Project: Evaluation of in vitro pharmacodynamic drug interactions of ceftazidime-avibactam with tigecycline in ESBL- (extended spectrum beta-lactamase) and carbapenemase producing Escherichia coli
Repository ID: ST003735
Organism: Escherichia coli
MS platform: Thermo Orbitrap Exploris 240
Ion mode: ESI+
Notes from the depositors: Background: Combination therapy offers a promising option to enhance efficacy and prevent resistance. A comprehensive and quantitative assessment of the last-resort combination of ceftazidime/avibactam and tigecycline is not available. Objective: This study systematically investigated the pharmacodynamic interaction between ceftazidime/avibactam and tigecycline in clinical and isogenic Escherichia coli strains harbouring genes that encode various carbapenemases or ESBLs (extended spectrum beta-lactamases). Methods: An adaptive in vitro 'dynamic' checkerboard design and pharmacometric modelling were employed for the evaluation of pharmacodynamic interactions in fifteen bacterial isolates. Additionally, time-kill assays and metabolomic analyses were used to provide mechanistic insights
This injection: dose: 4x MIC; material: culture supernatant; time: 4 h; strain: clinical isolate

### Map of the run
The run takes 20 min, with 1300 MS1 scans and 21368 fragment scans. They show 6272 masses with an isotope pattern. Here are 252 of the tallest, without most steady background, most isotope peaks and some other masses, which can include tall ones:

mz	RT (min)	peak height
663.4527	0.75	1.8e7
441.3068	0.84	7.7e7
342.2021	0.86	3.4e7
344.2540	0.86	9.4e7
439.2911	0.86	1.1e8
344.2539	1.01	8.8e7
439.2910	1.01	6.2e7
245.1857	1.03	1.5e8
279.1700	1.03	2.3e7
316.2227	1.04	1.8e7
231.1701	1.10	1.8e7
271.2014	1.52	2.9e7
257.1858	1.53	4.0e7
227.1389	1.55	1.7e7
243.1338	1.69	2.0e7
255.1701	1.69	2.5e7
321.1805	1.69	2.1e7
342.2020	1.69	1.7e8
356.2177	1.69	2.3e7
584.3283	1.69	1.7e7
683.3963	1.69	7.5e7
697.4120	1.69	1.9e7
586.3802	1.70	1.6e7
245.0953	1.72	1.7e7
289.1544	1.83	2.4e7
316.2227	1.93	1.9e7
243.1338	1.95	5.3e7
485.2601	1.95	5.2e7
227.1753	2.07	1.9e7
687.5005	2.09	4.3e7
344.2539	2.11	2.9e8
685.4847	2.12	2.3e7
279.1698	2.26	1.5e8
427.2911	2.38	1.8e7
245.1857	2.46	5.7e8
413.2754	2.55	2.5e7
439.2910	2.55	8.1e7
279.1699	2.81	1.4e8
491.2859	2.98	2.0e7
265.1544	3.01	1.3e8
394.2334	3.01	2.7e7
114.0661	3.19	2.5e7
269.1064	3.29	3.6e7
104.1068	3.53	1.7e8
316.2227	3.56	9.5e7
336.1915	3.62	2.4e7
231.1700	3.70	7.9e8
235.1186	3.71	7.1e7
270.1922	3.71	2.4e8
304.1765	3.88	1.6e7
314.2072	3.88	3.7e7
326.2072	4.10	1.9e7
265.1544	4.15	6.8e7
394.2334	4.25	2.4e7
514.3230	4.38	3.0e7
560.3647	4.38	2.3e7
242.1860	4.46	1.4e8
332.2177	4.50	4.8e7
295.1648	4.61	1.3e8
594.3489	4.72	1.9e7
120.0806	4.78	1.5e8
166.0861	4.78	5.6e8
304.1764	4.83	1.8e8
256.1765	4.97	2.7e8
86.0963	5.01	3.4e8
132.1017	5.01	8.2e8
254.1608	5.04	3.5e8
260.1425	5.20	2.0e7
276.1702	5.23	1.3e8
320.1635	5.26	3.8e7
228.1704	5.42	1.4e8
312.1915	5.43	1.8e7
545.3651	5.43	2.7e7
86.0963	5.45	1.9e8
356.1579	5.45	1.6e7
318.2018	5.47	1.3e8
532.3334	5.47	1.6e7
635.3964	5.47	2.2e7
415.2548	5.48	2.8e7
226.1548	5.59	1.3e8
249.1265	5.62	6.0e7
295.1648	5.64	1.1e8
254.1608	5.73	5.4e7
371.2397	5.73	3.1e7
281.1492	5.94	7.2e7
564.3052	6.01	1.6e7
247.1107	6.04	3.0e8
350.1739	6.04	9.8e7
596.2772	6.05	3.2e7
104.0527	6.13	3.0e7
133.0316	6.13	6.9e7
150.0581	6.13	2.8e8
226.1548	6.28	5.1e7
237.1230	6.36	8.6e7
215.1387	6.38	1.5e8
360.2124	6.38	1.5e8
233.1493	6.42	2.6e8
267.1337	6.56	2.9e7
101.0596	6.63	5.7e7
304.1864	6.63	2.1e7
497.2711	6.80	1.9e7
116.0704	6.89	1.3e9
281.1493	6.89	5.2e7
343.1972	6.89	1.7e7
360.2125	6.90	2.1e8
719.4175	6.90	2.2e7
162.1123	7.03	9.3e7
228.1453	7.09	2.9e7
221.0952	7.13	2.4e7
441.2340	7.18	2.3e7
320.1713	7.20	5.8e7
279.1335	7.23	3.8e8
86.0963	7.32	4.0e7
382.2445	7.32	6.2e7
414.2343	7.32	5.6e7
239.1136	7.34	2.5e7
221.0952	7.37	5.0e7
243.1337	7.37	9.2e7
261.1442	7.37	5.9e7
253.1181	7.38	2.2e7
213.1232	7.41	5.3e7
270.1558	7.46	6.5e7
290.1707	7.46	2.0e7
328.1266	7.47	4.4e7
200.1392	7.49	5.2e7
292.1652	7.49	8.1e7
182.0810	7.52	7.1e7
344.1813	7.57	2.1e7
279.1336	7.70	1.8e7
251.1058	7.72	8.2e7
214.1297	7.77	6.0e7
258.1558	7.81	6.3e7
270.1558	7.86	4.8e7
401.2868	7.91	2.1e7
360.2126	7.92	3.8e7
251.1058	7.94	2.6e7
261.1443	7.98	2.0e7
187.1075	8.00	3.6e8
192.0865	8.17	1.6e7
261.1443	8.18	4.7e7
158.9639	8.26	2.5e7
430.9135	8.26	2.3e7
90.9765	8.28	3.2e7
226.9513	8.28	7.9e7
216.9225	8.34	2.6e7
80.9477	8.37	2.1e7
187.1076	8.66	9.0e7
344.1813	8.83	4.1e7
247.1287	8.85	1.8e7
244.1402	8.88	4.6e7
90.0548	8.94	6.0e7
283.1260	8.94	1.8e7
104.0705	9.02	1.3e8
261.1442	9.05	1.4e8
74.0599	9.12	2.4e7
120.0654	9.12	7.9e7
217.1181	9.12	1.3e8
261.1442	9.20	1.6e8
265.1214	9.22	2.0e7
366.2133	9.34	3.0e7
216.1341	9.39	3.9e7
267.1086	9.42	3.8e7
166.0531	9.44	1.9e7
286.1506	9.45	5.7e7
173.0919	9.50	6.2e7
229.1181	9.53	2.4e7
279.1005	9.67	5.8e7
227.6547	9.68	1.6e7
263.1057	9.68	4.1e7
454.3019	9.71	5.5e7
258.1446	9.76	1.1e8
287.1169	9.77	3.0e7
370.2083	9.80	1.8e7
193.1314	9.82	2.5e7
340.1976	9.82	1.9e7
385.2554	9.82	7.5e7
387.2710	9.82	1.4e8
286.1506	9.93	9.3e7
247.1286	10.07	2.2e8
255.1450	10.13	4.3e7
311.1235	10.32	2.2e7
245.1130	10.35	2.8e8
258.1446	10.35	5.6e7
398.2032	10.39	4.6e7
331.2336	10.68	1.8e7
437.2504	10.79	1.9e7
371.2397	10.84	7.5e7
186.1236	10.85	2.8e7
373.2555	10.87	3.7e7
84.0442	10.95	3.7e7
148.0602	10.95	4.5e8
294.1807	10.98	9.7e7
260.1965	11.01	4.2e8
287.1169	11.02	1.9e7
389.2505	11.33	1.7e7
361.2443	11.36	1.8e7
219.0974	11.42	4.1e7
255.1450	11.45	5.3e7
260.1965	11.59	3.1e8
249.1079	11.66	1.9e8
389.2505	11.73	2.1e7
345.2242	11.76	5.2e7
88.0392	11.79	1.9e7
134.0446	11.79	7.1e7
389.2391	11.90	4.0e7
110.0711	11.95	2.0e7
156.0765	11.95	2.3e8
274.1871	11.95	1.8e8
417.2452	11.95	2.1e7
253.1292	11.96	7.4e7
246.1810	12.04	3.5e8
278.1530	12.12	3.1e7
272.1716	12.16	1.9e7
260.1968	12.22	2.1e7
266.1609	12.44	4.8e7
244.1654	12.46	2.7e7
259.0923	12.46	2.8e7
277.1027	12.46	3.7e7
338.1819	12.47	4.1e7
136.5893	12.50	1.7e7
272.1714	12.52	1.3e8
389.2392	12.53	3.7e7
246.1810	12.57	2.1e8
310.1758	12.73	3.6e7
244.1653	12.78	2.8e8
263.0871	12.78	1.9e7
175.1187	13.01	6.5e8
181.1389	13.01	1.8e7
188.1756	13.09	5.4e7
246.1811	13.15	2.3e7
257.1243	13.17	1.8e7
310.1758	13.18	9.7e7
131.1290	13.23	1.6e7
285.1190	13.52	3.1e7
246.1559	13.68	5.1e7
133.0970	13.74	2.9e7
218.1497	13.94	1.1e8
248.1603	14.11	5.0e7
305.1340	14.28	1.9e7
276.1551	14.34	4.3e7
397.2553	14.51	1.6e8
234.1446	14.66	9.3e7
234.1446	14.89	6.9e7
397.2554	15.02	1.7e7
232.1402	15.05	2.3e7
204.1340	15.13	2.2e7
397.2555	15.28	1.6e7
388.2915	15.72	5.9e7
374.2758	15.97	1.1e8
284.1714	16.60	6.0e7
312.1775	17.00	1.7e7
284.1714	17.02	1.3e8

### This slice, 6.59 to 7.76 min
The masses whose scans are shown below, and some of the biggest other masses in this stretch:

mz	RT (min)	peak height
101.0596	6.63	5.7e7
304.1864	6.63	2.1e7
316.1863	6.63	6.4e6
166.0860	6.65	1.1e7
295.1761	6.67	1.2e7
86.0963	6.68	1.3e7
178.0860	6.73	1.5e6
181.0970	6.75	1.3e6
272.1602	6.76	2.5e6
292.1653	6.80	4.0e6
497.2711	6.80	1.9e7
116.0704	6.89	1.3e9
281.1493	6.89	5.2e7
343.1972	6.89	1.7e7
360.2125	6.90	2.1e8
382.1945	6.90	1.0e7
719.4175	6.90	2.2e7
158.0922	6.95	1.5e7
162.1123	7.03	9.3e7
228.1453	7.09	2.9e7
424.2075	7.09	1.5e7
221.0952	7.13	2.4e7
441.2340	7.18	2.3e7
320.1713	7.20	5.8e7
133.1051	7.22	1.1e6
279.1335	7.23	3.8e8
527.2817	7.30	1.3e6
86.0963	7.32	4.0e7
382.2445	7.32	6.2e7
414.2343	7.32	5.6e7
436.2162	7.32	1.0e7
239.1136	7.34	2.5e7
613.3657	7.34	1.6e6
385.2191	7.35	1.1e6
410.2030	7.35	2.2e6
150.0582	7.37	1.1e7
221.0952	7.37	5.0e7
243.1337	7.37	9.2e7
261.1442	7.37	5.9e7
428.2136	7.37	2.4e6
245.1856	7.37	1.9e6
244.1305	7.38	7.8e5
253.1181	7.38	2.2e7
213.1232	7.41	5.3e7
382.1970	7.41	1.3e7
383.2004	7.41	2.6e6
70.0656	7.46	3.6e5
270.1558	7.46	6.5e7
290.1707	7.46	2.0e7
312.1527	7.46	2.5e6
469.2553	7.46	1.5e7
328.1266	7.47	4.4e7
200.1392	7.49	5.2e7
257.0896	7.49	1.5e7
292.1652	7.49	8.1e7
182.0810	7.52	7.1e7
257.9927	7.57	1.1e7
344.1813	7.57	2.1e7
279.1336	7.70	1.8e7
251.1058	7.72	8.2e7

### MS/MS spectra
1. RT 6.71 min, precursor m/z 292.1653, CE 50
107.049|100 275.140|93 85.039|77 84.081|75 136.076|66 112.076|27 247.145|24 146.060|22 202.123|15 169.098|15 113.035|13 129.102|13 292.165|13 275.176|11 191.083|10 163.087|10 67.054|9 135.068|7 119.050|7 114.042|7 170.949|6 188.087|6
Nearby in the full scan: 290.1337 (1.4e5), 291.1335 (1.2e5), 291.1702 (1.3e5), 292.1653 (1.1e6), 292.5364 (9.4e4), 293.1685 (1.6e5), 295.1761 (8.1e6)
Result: C15H22N3O3+; most likely C15H21N3O3 as [M+H]+. No structure assigned. Class: Carboxylic acids and derivatives.
Peaks: 292.165 = C15H22N3O3+ precursor; 275.140 = C15H19N2O3+ (loss of NH3); 247.145 = C14H19N2O2+ (loss of CH3NO); 202.123 = C13H16NO+ (loss of C2H6N2O2); 169.098 = C8H13N2O2+ (loss of C7H9NO); 163.087 = C9H11N2O+ (loss of C6H11NO2); 146.060 = C9H8NO+ (loss of C6H14N2O2); 136.076 = C8H10NO+ (loss of C7H12N2O2); 129.102 = C6H13N2O+ (loss of C9H9NO2); 119.050 = C8H7O+ (loss of C7H15N3O2); 113.035 = C4H5N2O2+ (loss of C11H17NO); 112.076 = C6H10NO+ (loss of C9H12N2O2); 107.049 = C7H7O+ (loss of C8H15N3O2); 85.039 = C3H5N2O+; 84.081 = C5H10N+; 67.054 = C5H7+

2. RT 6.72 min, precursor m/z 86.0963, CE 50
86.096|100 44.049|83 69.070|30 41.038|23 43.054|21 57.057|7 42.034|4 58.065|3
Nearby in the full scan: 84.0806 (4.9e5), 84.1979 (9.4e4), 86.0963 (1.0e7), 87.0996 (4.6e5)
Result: The ion is C5H12N+.
Peaks: 86.096 = C5H12N+ precursor; 69.070 = C5H9+ (loss of NH3); 44.049 = C2H6N+ (loss of C3H6); 43.054 = C3H7+ (loss of C2H5N); 42.034 = C2H4N+ (loss of C3H8); 41.038 = C3H5+ (loss of C2H7N)

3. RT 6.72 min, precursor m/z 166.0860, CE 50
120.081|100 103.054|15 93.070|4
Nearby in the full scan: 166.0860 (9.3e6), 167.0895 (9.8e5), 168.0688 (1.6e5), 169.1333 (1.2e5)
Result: Neutral formula C9H11NO2 ([M+H]+); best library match Phenylalanine, SMILES NC(Cc1ccccc1)C(=O)O. Belongs to Organic acids and derivatives > Carboxylic acids and derivatives.
Peaks: 120.081 = C8H10N+ (loss of CH2O2); 103.054 = C8H7+ (loss of CH5NO2); 93.070 = C7H9+ (loss of C2H3NO2)

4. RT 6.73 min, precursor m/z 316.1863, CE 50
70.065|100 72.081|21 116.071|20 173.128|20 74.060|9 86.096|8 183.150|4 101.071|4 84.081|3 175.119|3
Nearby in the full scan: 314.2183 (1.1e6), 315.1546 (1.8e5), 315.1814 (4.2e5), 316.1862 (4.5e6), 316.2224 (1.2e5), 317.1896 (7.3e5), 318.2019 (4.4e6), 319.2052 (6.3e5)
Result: Level 3: related to the [M+H]+ ion of Pro-ile, CCC(C)C(NC(=O)C1CCCN1)C(=O)O, with +C3H5NO2 (+87.0320 Da). 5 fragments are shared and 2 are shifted. So [M+H]+ of C14H25N3O5. The link is tentative.
Peaks: 183.150 = C10H19N2O+ (loss of C4H7NO4); 173.128 = C8H17N2O2+ (loss of C6H9NO3); 116.071 = C5H10NO2+; 86.096 = C5H12N+; 84.081 = C5H10N+; 72.081 = C4H10N+; 70.065 = C4H8N+

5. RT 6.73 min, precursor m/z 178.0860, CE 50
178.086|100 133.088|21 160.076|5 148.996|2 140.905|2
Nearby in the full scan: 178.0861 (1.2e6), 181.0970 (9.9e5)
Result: C10H12NO2+; most likely C10H11NO2 as [M+H]+. No structure assigned.
Peaks: 178.086 = C10H12NO2+ precursor; 160.076 = C10H10NO+ (loss of H2O)
Candidates for C10H11NO2 [M+H]+, with the chance of each: 2-(5-cyclopropyl-3-pyridinyl)acetic acid, O=C(O)Cc1cncc(C2CC2)c1 13%; CC(C)(O)c1ccccc1N=C=O (in silico) 7%; none of these 80%

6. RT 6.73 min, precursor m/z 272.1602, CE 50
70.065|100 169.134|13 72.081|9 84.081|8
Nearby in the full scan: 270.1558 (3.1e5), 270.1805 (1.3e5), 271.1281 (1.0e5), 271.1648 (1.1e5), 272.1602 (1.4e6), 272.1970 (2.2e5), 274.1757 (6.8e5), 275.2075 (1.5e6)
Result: C12H22N3O4+; most likely C12H21N3O4 as [M+H]+. No structure assigned. Class: Carboxylic acids and derivatives.
Peaks: 169.134 = C9H17N2O+ (loss of C3H5NO3); 84.081 = C5H10N+ (loss of C7H12N2O4); 72.081 = C4H10N+; 70.065 = C4H8N+

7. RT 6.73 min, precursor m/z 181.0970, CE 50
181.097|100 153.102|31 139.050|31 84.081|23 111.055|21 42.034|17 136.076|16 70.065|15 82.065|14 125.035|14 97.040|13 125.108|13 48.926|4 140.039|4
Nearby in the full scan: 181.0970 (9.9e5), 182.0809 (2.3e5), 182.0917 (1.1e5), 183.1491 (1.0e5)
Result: The ion is C9H13N2O2+.
Peaks: 181.097 = C9H13N2O2+ precursor; 153.102 = C8H13N2O+ (loss of CO); 139.050 = C6H7N2O2+ (loss of C3H6); 136.076 = C8H10NO+ (loss of CH3NO); 125.108 = C7H13N2+ (loss of C2O2); 125.035 = C5H5N2O2+ (loss of C4H8); 111.055 = C5H7N2O+ (loss of C4H6O); 97.040 = C4H5N2O+ (loss of C5H8O); 84.081 = C5H10N+ (loss of C4H3NO2); 82.065 = C5H8N+ (loss of C4H5NO2); 70.065 = C4H8N+ (loss of C5H5NO2); 42.034 = C2H4N+ (loss of C7H9NO2)

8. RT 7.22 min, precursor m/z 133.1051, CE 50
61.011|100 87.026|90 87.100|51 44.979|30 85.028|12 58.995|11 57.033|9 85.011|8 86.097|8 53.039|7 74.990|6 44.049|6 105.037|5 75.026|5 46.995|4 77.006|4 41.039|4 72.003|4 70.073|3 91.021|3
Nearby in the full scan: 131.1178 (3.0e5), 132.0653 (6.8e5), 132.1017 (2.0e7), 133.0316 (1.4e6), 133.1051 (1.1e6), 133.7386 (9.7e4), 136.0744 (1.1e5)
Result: The ion is C6H14NO2+. The selected precursor is its M+1 isotope peak. The spectrum may be mixed.

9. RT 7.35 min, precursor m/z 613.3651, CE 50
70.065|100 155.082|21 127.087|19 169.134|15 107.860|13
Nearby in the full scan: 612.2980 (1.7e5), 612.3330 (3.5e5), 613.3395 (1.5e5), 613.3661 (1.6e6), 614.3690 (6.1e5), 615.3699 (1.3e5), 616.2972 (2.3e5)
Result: Small ions: 155.082 C7H11N2O2+, 127.087 C6H11N2O+, 70.065 C4H8N+. Formula: undetermined. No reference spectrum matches.

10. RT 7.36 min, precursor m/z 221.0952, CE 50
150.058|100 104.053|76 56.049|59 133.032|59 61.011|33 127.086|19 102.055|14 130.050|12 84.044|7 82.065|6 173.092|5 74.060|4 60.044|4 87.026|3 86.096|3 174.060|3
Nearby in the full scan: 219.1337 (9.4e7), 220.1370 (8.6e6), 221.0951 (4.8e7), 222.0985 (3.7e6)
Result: Likely Alanyl-methionine, CSCCC(NC(=O)C(C)N)C(=O)O or a close isomer (C8H16N2O3S, [M+H]+). Class: Carboxylic acids and derivatives.
Peaks: 173.092 = C7H13N2O3+ (loss of CH4S); 150.058 = C5H12NO2S+ (loss of C3H5NO); 133.032 = C5H9O2S+ (loss of C3H8N2O); 130.050 = C5H8NO3+ (loss of C3H9NS); 127.086 = C6H11N2O+ (loss of C2H6O2S); 104.053 = C4H10NS+ (loss of C4H7NO3); 102.055 = C4H8NO2+ (loss of C4H9NOS); 84.044 = C4H6NO+ (loss of C4H11NO2S); 82.065 = C5H8N+ (loss of C3H9NO3S); 74.060 = C3H8NO+ (loss of C5H9NO2S); 61.011 = C2H5S+ (loss of C6H12N2O3); 56.049 = C3H6N+ (loss of C5H11NO3S)

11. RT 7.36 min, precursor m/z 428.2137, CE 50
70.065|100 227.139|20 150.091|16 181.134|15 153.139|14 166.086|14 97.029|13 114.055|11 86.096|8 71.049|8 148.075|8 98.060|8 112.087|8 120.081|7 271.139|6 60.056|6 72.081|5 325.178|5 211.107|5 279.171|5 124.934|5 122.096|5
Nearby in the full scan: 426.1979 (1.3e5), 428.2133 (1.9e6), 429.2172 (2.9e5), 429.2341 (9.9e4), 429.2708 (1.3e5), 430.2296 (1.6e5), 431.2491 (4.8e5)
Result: Small ions: 166.086 C9H12NO2+, 150.091 C9H12NO+, 148.075 C9H10NO+, 120.081 C8H10N+, 112.087 C5H10N3+, 98.060 C5H8NO+, 97.029 C5H5O2+, 86.096 C5H12N+, 72.081 C4H10N+, 71.049 C4H7O+, 70.065 C4H8N+. Formula candidates: C18H30N5O7+, score 0.34. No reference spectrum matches.

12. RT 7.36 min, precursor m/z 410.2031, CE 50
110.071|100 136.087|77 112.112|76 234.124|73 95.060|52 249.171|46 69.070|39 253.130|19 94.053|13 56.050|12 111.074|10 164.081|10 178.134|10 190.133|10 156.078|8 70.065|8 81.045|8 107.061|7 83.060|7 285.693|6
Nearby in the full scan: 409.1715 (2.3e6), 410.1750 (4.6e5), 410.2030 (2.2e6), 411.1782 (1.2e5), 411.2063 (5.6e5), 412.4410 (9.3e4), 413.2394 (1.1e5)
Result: Small ions: 136.087 C7H10N3+, 112.112 C7H14N+, 110.071 C5H8N3+, 107.061 C6H7N2+, 95.060 C5H7N2+, 83.060 C4H7N2+, 81.045 C4H5N2+, 70.065 C4H8N+, 69.070 C5H9+, 56.050 C3H6N+. Formula candidates: C18H28N5O6+, score 0.48. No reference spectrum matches.

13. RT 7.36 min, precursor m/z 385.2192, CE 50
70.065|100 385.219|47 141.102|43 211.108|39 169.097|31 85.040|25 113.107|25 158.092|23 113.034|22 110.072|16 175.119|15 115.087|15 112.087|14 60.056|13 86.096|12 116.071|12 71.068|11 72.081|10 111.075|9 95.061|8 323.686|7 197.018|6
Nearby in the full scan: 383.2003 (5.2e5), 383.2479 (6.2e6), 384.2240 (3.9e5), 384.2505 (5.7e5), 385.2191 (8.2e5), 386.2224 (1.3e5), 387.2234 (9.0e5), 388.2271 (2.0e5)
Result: Tentative composition C16H29N6O5+.
Peaks: 385.219 = C16H29N6O5+ precursor; 211.108 = C10H15N2O3+ (loss of C6H14N4O2); 197.018 = C7H5N2O5+ (loss of C9H24N4); 175.119 = C6H15N4O2+; 169.097 = C8H13N2O2+; 158.092 = C6H12N3O2+; 141.102 = C7H13N2O+; 116.071 = C5H10NO2+; 115.087 = C5H11N2O+; 113.107 = C6H13N2+; 113.034 = C4H5N2O2+; 112.087 = C5H10N3+; 110.072 = C5H8N3+; 95.061 = C5H7N2+; 86.096 = C5H12N+; 85.040 = C3H5N2O+; 72.081 = C4H10N+; 70.065 = C4H8N+

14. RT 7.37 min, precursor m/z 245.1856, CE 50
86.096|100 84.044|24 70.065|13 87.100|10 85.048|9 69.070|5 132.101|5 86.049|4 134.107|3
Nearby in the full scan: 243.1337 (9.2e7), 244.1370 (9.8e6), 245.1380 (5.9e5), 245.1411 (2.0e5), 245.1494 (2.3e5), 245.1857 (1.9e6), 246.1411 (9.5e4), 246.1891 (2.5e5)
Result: Likely Leucylleucine, CC(C)CC(N)C(=O)NC(CC(C)C)C(=O)O or a close isomer (C12H24N2O3, [M+H]+). Class: Carboxylic acids and derivatives.
Peaks: 132.101 = C6H14NO2+ (loss of C6H11NO); 86.096 = C5H12N+ (loss of C7H13NO3); 84.044 = C4H6NO+ (loss of C8H19NO2); 70.065 = C4H8N+ (loss of C8H17NO3); 69.070 = C5H9+ (loss of C7H16N2O3)
Candidates for C12H24N2O3 [M+H]+, with the chance of each: Leucylleucine, CC(C)CC(N)C(=O)NC(CC(C)C)C(=O)O 23%; H-Leu-Ile-OH, CCC(C)C(NC(=O)C(N)CC(C)C)C(=O)O 11%; H-Ile-Leu-OH, CCC(C)C(N)C(=O)NC(CC(C)C)C(=O)O 6%; Isoleucylisoleucine, CCC(C)C(N)C(=O)NC(C(=O)O)C(C)CC 3%; none of these 57%

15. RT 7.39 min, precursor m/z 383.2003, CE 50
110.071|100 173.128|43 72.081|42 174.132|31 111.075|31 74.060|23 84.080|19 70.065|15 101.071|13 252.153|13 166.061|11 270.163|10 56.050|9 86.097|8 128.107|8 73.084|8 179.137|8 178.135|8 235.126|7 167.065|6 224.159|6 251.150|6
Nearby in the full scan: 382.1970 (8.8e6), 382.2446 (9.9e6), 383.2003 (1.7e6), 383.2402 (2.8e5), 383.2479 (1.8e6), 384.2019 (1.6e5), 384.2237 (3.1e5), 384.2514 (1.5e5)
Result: C18H28N3O6+; most likely C18H27N3O6 as [M+H]+. No structure assigned. The selected precursor is its M+1 isotope peak. The spectrum may be mixed.

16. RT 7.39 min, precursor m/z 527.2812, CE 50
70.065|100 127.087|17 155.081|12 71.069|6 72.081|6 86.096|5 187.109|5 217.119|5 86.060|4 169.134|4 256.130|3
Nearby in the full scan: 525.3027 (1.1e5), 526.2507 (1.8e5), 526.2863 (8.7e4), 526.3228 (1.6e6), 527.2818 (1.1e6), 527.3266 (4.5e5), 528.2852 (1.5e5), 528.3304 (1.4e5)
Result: Tentative composition C23H39N6O8+. Class: Polypeptides.
Peaks: 217.119 = C10H13N6+; 187.109 = C8H15N2O3+; 155.081 = C7H11N2O2+; 127.087 = C6H11N2O+; 86.096 = C5H12N+; 86.060 = C4H8NO+; 72.081 = C4H10N+; 70.065 = C4H8N+

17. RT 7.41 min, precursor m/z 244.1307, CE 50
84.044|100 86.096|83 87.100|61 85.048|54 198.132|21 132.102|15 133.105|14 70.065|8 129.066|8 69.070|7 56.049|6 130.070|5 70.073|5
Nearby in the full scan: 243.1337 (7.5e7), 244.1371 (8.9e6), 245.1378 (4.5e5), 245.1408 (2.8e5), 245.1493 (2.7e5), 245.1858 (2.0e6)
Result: Small ions: 132.102 C6H14NO2+, 129.066 C5H9N2O2+, 86.096 C5H12N+, 84.044 C4H6NO+, 70.065 C4H8N+, 69.070 C5H9+, 56.049 C3H6N+. Formula: undetermined. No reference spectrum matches. The spectrum may be mixed.

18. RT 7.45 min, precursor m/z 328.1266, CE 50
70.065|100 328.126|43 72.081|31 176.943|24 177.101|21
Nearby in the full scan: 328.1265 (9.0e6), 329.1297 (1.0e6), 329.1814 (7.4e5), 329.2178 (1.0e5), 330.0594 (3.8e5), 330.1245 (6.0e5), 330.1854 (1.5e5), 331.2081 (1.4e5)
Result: The ion is C12H23KN3O5+. This ion alone may not settle the call.
Peaks: 328.126 = C12H23KN3O5+ precursor; 177.101 = C10H13N2O+; 72.081 = C4H10N+; 70.065 = C4H8N+

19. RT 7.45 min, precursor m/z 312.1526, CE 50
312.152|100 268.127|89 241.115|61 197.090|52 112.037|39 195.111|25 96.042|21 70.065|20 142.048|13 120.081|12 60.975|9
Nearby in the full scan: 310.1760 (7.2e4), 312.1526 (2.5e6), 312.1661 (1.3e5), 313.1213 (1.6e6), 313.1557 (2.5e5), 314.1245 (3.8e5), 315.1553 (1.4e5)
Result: Elutes with scan 18, and together they fit one molecule, C12H23N3O5, as [M+K]+ there and [M+Na]+ here. That would make the ion C12H23N3NaO5+.
Peaks: 312.152 = C12H23N3NaO5+ precursor; 268.127 = C10H19N3NaO4+ (loss of C2H4O); 241.115 = C9H18N2NaO4+ (loss of C3H5NO); 197.090 = C7H14N2NaO3+ (loss of C5H9NO2); 195.111 = C8H16N2NaO2+ (loss of C4H7NO3); 142.048 = C4H9NNaO3+ (loss of C8H14N2O2); 120.081 = C8H10N+; 112.037 = C3H7NNaO2+; 96.042 = C3H7NNaO+; 70.065 = C4H8N+
Candidates for C12H23N3O5 [M+Na]+, with the chance of each: Thr-Val-Ala, CC(NC(=O)C(NC(=O)C(N)C(C)O)C(C)C)C(=O)O 45%; none of these 55%

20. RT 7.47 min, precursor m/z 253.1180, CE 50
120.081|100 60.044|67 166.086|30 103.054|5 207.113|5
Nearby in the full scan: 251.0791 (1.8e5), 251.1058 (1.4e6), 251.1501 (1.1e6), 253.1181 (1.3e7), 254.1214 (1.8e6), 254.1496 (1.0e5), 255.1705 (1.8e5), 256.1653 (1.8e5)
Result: [M+H]+ of C12H16N2O4. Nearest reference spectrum Ser-phe, NC(CO)C(=O)NC(Cc1ccccc1)C(=O)O; the fit is partial, so an isomer is as likely. Belongs to Organic acids and derivatives / Carboxylic acids and derivatives.
Peaks: 207.113 = C11H15N2O2+ (loss of CH2O2); 166.086 = C9H12NO2+ (loss of C3H5NO2); 120.081 = C8H10N+ (loss of C4H7NO4); 60.044 = C2H6NO+ (loss of C10H11NO3)

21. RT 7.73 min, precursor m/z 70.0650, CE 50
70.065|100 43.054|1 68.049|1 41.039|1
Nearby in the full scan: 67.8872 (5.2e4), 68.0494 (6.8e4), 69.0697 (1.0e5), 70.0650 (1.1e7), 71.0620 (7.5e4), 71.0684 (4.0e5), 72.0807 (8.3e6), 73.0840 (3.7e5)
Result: This mass peaks at the same time as that of scan 19, which has this ion among its fragments, so it may be a piece formed before the scan. From this scan alone: The ion is C4H8N+.
Peaks: 70.065 = C4H8N+ precursor; 43.054 = C3H7+ (loss of HCN); 41.039 = C3H5+ (loss of CH3N)

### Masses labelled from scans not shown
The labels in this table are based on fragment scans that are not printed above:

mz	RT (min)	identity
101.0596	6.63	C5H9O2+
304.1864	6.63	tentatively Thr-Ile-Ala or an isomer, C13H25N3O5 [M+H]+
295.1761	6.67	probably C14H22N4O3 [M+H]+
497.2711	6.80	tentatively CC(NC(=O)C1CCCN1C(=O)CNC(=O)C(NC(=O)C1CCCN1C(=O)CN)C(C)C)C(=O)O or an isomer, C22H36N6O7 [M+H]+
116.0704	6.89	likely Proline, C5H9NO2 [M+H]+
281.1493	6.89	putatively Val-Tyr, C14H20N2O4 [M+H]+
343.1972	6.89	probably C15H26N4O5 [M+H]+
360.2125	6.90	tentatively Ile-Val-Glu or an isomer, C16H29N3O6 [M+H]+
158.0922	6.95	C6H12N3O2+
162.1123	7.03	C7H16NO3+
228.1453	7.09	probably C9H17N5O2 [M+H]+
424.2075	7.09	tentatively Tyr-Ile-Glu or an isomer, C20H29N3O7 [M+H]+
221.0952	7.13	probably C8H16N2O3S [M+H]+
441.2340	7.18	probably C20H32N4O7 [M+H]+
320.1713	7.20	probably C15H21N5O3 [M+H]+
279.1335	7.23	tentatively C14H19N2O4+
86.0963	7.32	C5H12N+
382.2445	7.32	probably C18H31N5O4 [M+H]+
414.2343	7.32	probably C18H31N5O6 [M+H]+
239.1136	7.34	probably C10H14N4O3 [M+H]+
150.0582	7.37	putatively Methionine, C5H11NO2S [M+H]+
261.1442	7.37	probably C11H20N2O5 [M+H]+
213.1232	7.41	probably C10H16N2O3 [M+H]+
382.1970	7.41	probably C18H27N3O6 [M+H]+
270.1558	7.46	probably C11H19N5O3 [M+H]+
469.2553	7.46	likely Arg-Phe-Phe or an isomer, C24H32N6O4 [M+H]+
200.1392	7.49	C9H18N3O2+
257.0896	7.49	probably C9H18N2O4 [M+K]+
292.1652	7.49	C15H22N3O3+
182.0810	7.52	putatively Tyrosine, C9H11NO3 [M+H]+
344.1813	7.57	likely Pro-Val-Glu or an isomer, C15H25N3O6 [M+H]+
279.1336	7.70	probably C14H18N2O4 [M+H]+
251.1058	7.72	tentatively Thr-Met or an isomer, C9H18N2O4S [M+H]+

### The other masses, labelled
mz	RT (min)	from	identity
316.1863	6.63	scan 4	probably C14H25N3O5 [M+H]+
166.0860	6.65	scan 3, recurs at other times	putatively Phenylalanine, C9H11NO2 [M+H]+ (perhaps background, or a peak's tail)
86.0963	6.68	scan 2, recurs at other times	C5H12N+ (perhaps background, or a peak's tail)
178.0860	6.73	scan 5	probably C10H11NO2 [M+H]+
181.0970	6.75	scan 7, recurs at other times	C9H13N2O2+ (perhaps background, or a peak's tail)
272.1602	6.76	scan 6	probably C12H21N3O4 [M+H]+
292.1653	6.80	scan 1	probably C15H21N3O3 [M+H]+
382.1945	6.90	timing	probably [M+Na]+ of the molecule that gives 360.2125 (tentatively Ile-Val-Glu or an isomer)
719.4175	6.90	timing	probably [2M+H]+ of the molecule that gives 360.2125 (tentatively Ile-Val-Glu or an isomer)
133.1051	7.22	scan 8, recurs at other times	perhaps an isotope peak of C6H14NO2+ (perhaps background, or a peak's tail)
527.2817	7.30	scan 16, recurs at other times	tentatively C23H39N6O8+ (perhaps background, or a peak's tail)
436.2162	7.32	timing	probably [M+Na]+ of the molecule that gives 414.2343 (C18H31N5O6)
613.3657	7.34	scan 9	unknown
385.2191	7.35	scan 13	tentatively C16H29N6O5+
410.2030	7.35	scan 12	unknown
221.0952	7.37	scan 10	likely Alanyl-methionine or an isomer, C8H16N2O3S [M+H]+
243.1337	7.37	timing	probably [M+H-H2O]+ of the molecule that gives 261.1442 (C11H20N2O5)
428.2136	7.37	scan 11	unknown
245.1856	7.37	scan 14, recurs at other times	likely Leucylleucine or an isomer, C12H24N2O3 [M+H]+ (perhaps background, or a peak's tail)
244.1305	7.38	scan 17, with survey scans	probably an isotope peak of 243.1337
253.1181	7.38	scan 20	tentatively Ser-phe or an isomer, C12H16N2O4 [M+H]+
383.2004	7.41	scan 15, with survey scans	probably an isotope peak of 382.1970
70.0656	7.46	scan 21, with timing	C4H8N+, probably an in-source fragment of the molecule that gives 312.1527 (C12H23N3O5)
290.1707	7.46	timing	probably [M+H]+ of the molecule that gives 312.1527 (C12H23N3O5)
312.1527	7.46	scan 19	probably C12H23N3O5 [M+Na]+
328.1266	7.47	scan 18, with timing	probably [M+K]+ of the molecule that gives 312.1527 (C12H23N3O5)
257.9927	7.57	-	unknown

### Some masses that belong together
- At 6.90 min, 3 masses probably come from one molecule, tentatively Ile-Val-Glu or an isomer (C16H29N3O6): 360.2125 [M+H]+, 382.1945 [M+Na]+ and 719.4175 [2M+H]+.
- At 7.32 min, 2 masses probably come from one molecule, C18H31N5O6: 414.2343 [M+H]+ and 436.2162 [M+Na]+.
- At 7.37 min, 2 masses probably come from one molecule, C11H20N2O5: 261.1442 [M+H]+ and 243.1337 [M+H-H2O]+.
- At 7.46 min, 4 masses probably come from one molecule, C12H23N3O5: 312.1527 [M+Na]+, 290.1707 [M+H]+, 328.1266 [M+K]+ and 70.0656 fragment.